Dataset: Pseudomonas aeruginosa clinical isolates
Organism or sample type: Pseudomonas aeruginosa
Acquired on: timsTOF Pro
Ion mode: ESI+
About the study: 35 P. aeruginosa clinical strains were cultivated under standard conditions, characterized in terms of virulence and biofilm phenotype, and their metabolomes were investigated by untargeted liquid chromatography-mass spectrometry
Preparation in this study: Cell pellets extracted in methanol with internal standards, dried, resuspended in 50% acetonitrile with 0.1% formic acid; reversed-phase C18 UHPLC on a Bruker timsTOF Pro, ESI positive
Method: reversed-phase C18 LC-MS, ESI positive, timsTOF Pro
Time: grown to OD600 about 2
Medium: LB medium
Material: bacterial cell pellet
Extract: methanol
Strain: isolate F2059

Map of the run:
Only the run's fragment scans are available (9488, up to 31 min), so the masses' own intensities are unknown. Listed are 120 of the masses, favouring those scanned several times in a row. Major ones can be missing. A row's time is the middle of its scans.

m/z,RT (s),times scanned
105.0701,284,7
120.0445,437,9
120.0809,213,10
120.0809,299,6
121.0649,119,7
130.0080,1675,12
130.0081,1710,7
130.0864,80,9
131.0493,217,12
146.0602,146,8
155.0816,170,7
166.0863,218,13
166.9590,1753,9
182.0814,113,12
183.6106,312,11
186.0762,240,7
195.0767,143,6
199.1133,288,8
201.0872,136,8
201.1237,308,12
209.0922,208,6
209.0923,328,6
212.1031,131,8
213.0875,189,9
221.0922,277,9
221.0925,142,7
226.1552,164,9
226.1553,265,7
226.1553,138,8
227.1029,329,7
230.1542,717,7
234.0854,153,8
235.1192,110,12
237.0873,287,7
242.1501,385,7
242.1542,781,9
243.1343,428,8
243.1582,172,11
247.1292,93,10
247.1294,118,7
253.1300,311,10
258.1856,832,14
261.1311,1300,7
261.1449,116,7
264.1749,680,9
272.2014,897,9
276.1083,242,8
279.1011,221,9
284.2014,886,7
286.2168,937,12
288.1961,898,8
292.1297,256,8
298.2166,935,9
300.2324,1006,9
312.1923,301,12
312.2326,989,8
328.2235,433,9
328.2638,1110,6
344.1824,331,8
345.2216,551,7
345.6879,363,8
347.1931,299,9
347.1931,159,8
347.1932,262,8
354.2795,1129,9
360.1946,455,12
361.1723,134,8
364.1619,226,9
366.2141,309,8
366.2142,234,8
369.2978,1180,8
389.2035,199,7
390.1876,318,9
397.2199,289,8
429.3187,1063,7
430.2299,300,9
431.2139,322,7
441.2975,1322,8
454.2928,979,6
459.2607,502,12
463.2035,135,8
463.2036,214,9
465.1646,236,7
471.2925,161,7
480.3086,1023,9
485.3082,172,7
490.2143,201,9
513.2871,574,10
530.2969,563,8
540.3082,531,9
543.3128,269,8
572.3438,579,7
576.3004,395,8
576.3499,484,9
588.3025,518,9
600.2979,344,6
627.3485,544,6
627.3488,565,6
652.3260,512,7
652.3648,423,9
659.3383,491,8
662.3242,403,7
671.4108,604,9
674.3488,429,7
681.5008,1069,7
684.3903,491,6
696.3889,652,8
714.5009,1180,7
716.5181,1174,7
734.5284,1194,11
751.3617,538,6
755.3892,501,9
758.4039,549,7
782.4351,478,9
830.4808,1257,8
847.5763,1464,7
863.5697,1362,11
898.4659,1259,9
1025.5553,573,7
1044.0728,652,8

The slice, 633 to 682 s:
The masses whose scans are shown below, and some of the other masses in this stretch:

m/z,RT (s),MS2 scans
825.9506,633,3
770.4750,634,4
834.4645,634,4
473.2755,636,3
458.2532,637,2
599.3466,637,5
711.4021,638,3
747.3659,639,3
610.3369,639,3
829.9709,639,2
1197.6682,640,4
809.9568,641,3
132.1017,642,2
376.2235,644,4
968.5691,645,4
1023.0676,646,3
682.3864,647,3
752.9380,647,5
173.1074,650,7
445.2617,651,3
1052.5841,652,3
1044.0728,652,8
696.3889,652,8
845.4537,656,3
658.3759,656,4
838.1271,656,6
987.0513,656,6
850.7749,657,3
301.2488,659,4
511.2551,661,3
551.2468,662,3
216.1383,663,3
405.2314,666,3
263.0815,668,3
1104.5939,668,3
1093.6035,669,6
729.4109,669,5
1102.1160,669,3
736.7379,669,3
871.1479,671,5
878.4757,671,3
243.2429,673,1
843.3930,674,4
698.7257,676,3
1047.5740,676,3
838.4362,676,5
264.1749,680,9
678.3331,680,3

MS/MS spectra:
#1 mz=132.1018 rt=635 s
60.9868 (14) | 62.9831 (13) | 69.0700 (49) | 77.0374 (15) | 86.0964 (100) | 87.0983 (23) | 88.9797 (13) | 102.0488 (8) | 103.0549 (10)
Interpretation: Ion C6H14NO2+, likely [M+H]+ of C6H13NO2; structure open. A better scan would help confirm this.
Peak assignments: m/z 69.0700 C5H9+ (CH5NO2 lost) | m/z 86.0964 C5H12N+ (CH2O2 lost)

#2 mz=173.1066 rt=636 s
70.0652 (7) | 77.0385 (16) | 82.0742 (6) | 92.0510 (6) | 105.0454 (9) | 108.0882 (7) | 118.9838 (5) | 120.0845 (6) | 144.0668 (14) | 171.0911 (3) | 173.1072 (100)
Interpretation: Composition C11H13N2+; not identified further. A better scan would help confirm this.

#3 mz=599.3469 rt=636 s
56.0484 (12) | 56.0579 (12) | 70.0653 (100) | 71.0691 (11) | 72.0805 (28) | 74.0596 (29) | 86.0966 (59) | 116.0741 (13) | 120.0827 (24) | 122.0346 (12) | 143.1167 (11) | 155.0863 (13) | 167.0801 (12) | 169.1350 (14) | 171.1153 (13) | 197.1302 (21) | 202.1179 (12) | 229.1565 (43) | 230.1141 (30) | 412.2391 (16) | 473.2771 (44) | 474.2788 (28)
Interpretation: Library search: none. No confident formula. Fragments with one fitting formula: 155.0863 C12H11+, 122.0346 C5H4N3O+, 86.0966 C5H12N+, 74.0596 C3H8NO+, 72.0805 C4H10N+, 70.0653 C4H8N+. Often a marker: 86.0966 (leucine or isoleucine immonium), 70.0653 (proline immonium); isomers are possible.

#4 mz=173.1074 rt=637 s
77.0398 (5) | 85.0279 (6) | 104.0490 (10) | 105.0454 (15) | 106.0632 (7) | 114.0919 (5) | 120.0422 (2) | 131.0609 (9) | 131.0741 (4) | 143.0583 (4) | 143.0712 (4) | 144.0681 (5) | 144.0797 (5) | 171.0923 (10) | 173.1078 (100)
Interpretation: Composition C11H13N2+; not identified further.

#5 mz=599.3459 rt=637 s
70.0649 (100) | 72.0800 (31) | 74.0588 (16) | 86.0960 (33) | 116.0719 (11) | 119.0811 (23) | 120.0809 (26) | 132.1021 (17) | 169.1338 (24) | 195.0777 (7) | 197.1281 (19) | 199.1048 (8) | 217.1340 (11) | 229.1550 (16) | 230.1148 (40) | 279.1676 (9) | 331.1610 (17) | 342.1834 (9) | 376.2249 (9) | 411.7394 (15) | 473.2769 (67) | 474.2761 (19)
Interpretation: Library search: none. No confident formula. Fragments with one fitting formula: 169.1338 C9H17N2O+, 132.1021 C6H14NO2+, 120.0809 C8H10N+, 119.0811 C4H11N2O2+, 86.0960 C5H12N+, 70.0649 C4H8N+. Often a marker: 120.0809 (phenylalanine immonium), 86.0960 (leucine or isoleucine immonium), 70.0649 (proline immonium); isomers are possible.

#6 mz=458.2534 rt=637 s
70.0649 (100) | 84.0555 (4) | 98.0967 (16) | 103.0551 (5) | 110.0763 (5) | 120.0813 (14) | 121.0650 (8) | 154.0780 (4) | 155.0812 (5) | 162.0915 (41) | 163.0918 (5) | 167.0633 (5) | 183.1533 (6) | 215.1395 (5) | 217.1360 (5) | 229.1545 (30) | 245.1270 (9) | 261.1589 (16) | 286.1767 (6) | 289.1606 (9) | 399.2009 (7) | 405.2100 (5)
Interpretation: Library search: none. No confident formula. Fragments with one fitting formula: 121.0650 C8H9O+, 120.0813 C8H10N+, 98.0967 C6H12N+, 70.0649 C4H8N+. Often a marker: 70.0649 (proline immonium); isomers are possible.

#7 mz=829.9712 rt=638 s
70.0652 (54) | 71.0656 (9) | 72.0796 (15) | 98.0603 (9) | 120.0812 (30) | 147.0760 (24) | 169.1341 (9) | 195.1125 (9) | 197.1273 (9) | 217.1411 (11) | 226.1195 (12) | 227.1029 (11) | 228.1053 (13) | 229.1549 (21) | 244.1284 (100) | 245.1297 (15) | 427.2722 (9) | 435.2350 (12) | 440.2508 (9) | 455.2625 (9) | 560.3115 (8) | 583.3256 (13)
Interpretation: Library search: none. No confident formula. Fragments with one fitting formula: 169.1341 C9H17N2O+, 147.0760 C5H11N2O3+, 120.0812 C8H10N+, 98.0603 C5H8NO+, 70.0652 C4H8N+. Often a marker: 120.0812 (phenylalanine immonium), 70.0652 (proline immonium); isomers are possible.

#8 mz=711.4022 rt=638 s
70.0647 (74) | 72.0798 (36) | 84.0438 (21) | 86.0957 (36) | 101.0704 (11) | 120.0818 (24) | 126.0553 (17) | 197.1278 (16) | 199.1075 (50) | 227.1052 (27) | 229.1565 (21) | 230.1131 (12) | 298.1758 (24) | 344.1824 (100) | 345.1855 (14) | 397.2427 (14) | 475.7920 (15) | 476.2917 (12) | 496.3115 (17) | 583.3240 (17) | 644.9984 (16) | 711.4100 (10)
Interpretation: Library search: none. No confident formula. Fragments with one fitting formula: 126.0553 C6H8NO2+, 101.0704 C4H9N2O+, 84.0438 C4H6NO+, 70.0647 C4H8N+. Often a marker: 84.0438 (glutamate or glutamine fragment), 70.0647 (proline immonium); isomers are possible.

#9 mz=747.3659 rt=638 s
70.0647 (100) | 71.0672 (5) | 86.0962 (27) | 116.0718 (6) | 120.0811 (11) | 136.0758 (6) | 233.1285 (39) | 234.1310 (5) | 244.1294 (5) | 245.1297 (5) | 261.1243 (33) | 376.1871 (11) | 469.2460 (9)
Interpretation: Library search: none. No confident formula. Fragments with one fitting formula: 136.0758 C8H10NO+, 120.0811 C8H10N+, 86.0962 C5H12N+, 70.0647 C4H8N+. Often a marker: 86.0962 (leucine or isoleucine immonium), 70.0647 (proline immonium); isomers are possible.

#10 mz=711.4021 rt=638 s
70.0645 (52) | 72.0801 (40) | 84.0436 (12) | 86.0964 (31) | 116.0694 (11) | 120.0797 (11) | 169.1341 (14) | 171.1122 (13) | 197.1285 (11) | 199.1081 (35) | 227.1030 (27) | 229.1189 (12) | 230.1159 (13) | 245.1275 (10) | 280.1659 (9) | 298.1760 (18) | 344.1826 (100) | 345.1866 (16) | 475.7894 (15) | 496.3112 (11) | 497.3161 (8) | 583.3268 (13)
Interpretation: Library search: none. No confident formula. Fragments with one fitting formula: 169.1341 C9H17N2O+, 86.0964 C5H12N+. Often a marker: 86.0964 (leucine or isoleucine immonium); isomers are possible.

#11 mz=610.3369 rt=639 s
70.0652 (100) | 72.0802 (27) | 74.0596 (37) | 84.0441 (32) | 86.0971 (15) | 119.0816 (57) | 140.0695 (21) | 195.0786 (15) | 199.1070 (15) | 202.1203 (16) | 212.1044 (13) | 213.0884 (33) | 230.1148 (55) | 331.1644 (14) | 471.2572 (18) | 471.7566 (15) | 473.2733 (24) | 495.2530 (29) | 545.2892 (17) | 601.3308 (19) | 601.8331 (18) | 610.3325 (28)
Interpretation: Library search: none. No confident formula. Fragments with one fitting formula: 119.0816 C4H11N2O2+, 86.0971 C5H12N+, 84.0441 C4H6NO+, 74.0596 C3H8NO+, 72.0802 C4H10N+, 70.0652 C4H8N+. Often a marker: 84.0441 (glutamate or glutamine fragment), 70.0652 (proline immonium); isomers are possible.

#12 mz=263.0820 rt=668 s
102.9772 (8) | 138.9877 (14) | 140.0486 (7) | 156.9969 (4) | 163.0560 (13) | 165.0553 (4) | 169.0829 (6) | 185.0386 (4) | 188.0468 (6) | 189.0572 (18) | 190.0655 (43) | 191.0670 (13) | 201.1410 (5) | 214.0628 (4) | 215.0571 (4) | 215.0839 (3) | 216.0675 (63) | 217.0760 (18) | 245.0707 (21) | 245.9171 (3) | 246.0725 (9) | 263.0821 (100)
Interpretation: Ion C16H11N2O2+, likely [M+H]+ of C16H10N2O2; structure open. A better scan would help confirm this.
Structure candidates for C16H10N2O2 [M+H]+, most likely first: 0.08 OC=c1cc(O)c2nccc3c4ccccc4nc1c23 | 0.06 Irrepairzepine, O=c1ccc2[nH]ccc3c4ccccc4nc(O)c1c23 | 0.86 other
Peak assignments: m/z 190.0655 C14H8N+ (C2H3NO2 lost) | m/z 216.0675 C15H8N2+• | m/z 217.0760 C15H9N2+ (CH2O2 lost) | m/z 245.0707 C16H9N2O+ (H2O lost) | m/z 263.0821 precursor

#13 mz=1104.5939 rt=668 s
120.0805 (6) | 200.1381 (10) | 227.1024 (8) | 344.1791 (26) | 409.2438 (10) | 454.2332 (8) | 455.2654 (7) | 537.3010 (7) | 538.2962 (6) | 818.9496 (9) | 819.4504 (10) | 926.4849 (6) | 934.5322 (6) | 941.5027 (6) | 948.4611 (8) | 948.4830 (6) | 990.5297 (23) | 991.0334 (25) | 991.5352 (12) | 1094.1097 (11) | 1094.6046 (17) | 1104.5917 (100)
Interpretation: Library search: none. No confident formula. Fragments with one fitting formula: 120.0805 C8H10N+. Often a marker: 120.0805 (phenylalanine immonium); isomers are possible.

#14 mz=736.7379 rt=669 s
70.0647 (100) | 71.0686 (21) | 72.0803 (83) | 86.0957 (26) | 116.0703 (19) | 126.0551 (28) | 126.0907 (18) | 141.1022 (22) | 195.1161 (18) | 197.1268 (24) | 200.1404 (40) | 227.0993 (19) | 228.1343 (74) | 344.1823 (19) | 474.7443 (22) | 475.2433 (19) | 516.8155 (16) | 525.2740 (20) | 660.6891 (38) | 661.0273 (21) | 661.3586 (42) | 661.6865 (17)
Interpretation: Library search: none. No confident formula. Fragments with one fitting formula: 126.0551 C6H8NO2+, 116.0703 C5H10NO2+, 72.0803 C4H10N+, 70.0647 C4H8N+. Often a marker: 70.0647 (proline immonium); isomers are possible.

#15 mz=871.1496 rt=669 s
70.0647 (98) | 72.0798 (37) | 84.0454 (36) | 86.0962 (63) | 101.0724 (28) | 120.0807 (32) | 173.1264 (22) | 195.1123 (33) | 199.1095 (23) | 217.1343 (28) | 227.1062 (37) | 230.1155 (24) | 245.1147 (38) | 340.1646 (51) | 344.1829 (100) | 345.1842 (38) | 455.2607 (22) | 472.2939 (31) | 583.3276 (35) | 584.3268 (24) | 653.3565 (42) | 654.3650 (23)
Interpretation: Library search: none. No confident formula. Fragments with one fitting formula: 120.0807 C8H10N+, 86.0962 C5H12N+, 70.0647 C4H8N+. Often a marker: 120.0807 (phenylalanine immonium), 86.0962 (leucine or isoleucine immonium), 70.0647 (proline immonium); isomers are possible.

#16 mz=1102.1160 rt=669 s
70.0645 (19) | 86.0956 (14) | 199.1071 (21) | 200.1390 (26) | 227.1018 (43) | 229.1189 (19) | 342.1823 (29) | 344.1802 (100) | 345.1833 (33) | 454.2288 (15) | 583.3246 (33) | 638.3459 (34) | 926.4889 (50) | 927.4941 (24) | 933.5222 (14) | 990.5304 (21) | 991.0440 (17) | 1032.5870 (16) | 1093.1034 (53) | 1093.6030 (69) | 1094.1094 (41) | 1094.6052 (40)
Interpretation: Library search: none. No confident formula. Fragments with one fitting formula: 70.0645 C4H8N+. Often a marker: 70.0645 (proline immonium); isomers are possible.

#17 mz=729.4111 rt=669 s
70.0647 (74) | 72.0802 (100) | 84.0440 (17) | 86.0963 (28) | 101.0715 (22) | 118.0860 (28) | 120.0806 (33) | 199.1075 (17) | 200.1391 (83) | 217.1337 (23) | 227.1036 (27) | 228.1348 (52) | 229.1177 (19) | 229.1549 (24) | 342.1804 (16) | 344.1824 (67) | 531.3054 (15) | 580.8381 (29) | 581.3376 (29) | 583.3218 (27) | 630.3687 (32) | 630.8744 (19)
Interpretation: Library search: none. No confident formula. Fragments with one fitting formula: 120.0806 C8H10N+, 118.0860 C5H12NO2+, 101.0715 C4H9N2O+, 86.0963 C5H12N+, 84.0440 C4H6NO+, 72.0802 C4H10N+, 70.0647 C4H8N+. Often a marker: 120.0806 (phenylalanine immonium), 86.0963 (leucine or isoleucine immonium), 84.0440 (glutamate or glutamine fragment); isomers are possible.

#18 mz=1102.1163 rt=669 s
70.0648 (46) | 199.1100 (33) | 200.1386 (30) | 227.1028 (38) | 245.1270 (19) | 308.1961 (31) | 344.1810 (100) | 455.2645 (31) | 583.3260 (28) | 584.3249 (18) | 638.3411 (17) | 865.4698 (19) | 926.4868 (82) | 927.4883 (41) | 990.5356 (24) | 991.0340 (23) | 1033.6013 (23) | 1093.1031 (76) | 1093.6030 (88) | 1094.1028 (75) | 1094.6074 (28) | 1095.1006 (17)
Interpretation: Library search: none. No confident formula. Fragments with one fitting formula: 70.0648 C4H8N+. Often a marker: 70.0648 (proline immonium); isomers are possible.

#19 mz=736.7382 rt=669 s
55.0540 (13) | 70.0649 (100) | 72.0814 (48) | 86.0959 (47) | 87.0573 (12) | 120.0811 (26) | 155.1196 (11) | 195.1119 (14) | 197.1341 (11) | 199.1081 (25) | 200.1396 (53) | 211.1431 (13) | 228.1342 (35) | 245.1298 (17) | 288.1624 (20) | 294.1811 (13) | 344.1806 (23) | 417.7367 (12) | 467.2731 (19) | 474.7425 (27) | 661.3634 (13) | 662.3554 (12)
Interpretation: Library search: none. No confident formula. Fragments with one fitting formula: 120.0811 C8H10N+, 86.0959 C5H12N+, 72.0814 C4H10N+, 70.0649 C4H8N+, 55.0540 C4H7+. Often a marker: 120.0811 (phenylalanine immonium), 86.0959 (leucine or isoleucine immonium), 70.0649 (proline immonium); isomers are possible.

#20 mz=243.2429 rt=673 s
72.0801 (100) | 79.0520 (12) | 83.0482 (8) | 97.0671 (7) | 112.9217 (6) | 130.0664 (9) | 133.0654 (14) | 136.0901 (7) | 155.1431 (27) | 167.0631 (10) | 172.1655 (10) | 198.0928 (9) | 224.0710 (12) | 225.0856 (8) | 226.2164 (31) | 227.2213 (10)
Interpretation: Ion C14H31N2O+, likely [M+H]+ of C14H30N2O; structure open.
Peak assignments: m/z 72.0801 C4H10N+ | m/z 155.1431 C10H19O+ (C4H12N2 lost) | m/z 226.2164 C14H28NO+ (NH3 lost)

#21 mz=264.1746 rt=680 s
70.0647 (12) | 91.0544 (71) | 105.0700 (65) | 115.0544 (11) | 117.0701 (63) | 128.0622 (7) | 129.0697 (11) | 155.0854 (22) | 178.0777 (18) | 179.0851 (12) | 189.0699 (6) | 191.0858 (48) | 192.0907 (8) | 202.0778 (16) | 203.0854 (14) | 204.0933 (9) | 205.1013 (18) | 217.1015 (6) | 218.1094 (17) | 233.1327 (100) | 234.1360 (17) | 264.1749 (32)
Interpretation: Neutral formula C19H21N ([M+H]+); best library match Nortriptyline, SMILES CNCCC=C1c2ccccc2CCc2ccccc21.
Peak assignments: m/z 70.0647 C4H8N+ | m/z 91.0544 C7H7+ benzyl/tropylium | m/z 105.0700 C8H9+ | m/z 115.0544 C9H7+ | m/z 117.0701 C9H9+ | m/z 129.0697 C10H9+ | m/z 155.0854 C12H11+ | m/z 178.0777 C14H10+• | m/z 179.0851 C14H11+ (C5H11N lost) | m/z 191.0858 C15H11+ (C4H11N lost) | m/z 205.1013 C16H13+ (C3H9N lost) | m/z 218.1094 C17H14+• | m/z 233.1327 C18H17+ (CH5N lost) | m/z 264.1749 precursor

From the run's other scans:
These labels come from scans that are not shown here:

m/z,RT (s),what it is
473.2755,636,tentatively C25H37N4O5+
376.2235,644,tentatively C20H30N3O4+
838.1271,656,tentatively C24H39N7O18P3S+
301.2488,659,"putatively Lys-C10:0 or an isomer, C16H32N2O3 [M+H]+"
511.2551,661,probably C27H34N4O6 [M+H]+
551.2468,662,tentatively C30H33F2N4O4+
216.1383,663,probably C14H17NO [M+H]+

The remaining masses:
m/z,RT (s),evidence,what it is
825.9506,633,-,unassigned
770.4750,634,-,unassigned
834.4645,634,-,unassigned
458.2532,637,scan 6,unassigned
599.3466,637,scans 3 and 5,unassigned
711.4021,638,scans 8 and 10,unassigned
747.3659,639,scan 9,unassigned
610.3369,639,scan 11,unassigned
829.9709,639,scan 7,unassigned
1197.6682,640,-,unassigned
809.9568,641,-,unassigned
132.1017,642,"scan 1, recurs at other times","probably C6H13NO2 [M+H]+ (perhaps background, or a peak's tail)"
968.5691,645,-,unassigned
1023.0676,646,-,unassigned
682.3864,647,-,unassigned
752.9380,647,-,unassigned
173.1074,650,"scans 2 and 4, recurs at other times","probably C11H13N2+ (perhaps background, or a peak's tail)"
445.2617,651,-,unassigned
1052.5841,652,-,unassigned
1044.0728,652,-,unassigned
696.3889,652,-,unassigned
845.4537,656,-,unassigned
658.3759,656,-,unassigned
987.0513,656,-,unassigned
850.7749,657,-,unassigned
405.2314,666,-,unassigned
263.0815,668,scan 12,probably C16H10N2O2 [M+H]+
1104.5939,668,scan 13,unassigned
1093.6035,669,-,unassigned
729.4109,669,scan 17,unassigned
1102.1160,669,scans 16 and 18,unassigned
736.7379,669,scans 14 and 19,unassigned
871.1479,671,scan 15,unassigned
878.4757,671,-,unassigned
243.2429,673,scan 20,probably C14H30N2O [M+H]+
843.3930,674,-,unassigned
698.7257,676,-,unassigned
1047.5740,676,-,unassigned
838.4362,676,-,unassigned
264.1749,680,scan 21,"putatively Nortriptyline, C19H21N [M+H]+"
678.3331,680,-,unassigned